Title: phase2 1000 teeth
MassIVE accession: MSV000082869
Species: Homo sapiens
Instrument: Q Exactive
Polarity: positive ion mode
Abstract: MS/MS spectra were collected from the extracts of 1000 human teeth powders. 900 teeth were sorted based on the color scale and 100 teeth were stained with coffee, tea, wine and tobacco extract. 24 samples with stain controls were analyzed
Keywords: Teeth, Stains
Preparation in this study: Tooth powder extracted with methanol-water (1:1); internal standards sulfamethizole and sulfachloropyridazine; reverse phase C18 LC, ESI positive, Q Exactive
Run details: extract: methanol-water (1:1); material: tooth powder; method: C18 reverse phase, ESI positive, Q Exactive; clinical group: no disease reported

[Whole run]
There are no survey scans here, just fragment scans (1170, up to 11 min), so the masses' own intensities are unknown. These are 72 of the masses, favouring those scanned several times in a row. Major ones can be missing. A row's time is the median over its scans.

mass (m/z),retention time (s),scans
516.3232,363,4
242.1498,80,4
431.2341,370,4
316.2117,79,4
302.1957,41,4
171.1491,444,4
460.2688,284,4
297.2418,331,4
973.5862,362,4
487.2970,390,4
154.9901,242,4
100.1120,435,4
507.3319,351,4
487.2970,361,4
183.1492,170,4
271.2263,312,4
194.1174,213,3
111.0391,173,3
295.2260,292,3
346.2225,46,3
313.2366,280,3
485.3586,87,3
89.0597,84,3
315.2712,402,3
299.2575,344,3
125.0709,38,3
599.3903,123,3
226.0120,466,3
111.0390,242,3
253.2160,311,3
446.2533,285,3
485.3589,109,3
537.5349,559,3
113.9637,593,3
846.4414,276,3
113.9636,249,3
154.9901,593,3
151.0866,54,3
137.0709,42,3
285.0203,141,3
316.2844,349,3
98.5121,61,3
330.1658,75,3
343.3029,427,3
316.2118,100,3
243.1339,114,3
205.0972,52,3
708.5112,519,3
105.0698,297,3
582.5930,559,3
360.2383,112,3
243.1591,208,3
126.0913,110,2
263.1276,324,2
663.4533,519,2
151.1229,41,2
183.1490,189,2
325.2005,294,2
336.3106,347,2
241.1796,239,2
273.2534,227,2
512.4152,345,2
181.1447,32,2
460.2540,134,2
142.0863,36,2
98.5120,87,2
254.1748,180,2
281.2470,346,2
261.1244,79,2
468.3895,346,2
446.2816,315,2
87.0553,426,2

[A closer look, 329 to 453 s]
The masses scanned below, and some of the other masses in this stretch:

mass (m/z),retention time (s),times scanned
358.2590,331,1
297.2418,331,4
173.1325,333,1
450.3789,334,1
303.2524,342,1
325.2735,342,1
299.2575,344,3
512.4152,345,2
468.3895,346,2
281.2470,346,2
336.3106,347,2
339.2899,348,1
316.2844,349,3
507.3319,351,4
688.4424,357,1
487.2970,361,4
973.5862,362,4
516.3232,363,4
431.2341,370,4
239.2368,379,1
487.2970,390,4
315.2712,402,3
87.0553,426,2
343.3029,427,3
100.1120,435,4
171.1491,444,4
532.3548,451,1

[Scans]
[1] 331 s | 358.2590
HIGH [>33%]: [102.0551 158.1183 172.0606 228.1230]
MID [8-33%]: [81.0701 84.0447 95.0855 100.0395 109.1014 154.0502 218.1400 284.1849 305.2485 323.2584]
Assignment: Best ion formula, uncertain: C19H36NO5+. Estimated probability 0.76.

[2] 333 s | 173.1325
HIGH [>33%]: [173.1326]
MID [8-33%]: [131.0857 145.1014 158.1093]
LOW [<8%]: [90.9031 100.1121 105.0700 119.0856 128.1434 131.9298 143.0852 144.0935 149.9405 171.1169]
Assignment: Assigned ions: 145.1014 C11H13+, 143.0852 C11H11+, 131.0857 C10H11+, 119.0856 C9H11+. Composition C13H17+; not identified further. Estimated probability 1.00.

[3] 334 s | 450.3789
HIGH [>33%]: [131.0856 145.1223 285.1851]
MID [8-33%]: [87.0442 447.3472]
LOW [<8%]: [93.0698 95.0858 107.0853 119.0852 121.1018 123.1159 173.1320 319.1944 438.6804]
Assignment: Best ion formula, uncertain: C24H52NO6+. This scan alone may not settle the call. Estimated probability 0.87.

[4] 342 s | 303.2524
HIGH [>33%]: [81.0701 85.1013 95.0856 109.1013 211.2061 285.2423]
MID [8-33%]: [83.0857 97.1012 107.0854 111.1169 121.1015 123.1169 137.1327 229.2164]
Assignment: Level 3: C17H34O4 | [M+H]+ | MG 14:0 or isomer.

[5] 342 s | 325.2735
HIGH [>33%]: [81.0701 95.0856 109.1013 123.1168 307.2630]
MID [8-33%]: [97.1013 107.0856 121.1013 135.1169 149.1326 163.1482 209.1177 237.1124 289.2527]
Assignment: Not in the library, but it fragments like FA 20:2 offset by +15.9949 = +O. 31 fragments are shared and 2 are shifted. Likely C20H36O3, observed as [M+H]+. Most simply an extra oxygen (hydroxylated or oxidized form), position undetermined. The link is tentative.

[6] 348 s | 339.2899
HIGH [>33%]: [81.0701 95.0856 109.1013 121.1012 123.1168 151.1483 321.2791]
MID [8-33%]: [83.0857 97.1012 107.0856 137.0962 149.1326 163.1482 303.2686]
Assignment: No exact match. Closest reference: FA 18:2 ([M+H]+ 281.2475), shifted by +58.0419 (+C3H6O). 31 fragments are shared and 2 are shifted. Likely C21H38O3, observed as [M+H]+. Treat the relationship as a lead only.

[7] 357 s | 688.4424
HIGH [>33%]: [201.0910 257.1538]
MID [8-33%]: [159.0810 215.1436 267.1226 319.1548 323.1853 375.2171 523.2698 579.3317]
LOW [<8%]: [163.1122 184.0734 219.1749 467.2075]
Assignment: Ranked ion formulas (unconfirmed): C39H62NO9+, score 0.52. The first would be C39H61NO9 as [M+H]+. Low-mass fragments fit 163.1122 C11H15O+.

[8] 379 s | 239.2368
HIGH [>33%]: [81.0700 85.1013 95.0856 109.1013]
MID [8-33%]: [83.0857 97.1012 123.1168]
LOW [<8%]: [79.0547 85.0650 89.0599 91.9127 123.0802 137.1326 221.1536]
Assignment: Fragments: 95.0856 C7H11+, 81.0700 C6H9+. Composition C16H31O+; not identified further. Estimated probability 1.00.

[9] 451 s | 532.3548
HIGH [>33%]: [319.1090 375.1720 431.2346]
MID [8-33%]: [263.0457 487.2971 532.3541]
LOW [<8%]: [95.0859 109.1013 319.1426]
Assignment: Ranked ion formulas (unconfirmed): C31H51NO4P+, score 0.31. Neutral losses: C2H7N to 487.2971.

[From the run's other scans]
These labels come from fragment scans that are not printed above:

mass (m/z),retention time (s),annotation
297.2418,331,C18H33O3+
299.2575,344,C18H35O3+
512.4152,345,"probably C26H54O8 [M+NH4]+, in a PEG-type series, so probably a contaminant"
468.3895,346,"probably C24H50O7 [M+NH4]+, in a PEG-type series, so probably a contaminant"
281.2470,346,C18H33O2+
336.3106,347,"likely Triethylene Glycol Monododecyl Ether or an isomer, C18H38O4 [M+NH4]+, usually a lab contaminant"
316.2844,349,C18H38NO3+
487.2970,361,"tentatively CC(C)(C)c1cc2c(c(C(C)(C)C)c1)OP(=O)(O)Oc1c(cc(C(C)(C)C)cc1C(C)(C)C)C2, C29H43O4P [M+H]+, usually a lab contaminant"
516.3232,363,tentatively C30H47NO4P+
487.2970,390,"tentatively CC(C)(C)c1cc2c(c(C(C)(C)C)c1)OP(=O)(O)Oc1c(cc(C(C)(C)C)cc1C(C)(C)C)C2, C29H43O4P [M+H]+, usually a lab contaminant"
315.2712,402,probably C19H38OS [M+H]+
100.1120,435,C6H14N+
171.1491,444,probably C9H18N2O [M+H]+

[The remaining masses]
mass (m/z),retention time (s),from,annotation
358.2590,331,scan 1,tentatively C19H36NO5+
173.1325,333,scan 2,C13H17+
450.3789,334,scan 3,tentatively C24H52NO6+
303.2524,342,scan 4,"tentatively MG 14:0 or an isomer, C17H34O4 [M+H]+"
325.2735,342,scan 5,probably C20H36O3 [M+H]+
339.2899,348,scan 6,probably C21H38O3 [M+H]+
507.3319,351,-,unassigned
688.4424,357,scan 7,unassigned
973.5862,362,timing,"probably [2M+H]+ of the molecule that gives 487.2970 (C29H43O4P), usually a lab contaminant"
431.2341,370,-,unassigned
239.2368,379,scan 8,C16H31O+
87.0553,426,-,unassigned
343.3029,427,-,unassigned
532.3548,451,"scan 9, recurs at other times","unassigned (perhaps background, or a peak's tail)"

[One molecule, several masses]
- At 361 s, 2 masses probably come from one molecule, tentatively CC(C)(C)c1cc2c(c(C(C)(C)C)c1)OP(=O)(O)Oc1c(cc(C(C)(C)C)cc1C(C)(C)C)C2 (C29H43O4P), usually a lab contaminant: 487.2970 [M+H]+ and 973.5862 [2M+H]+.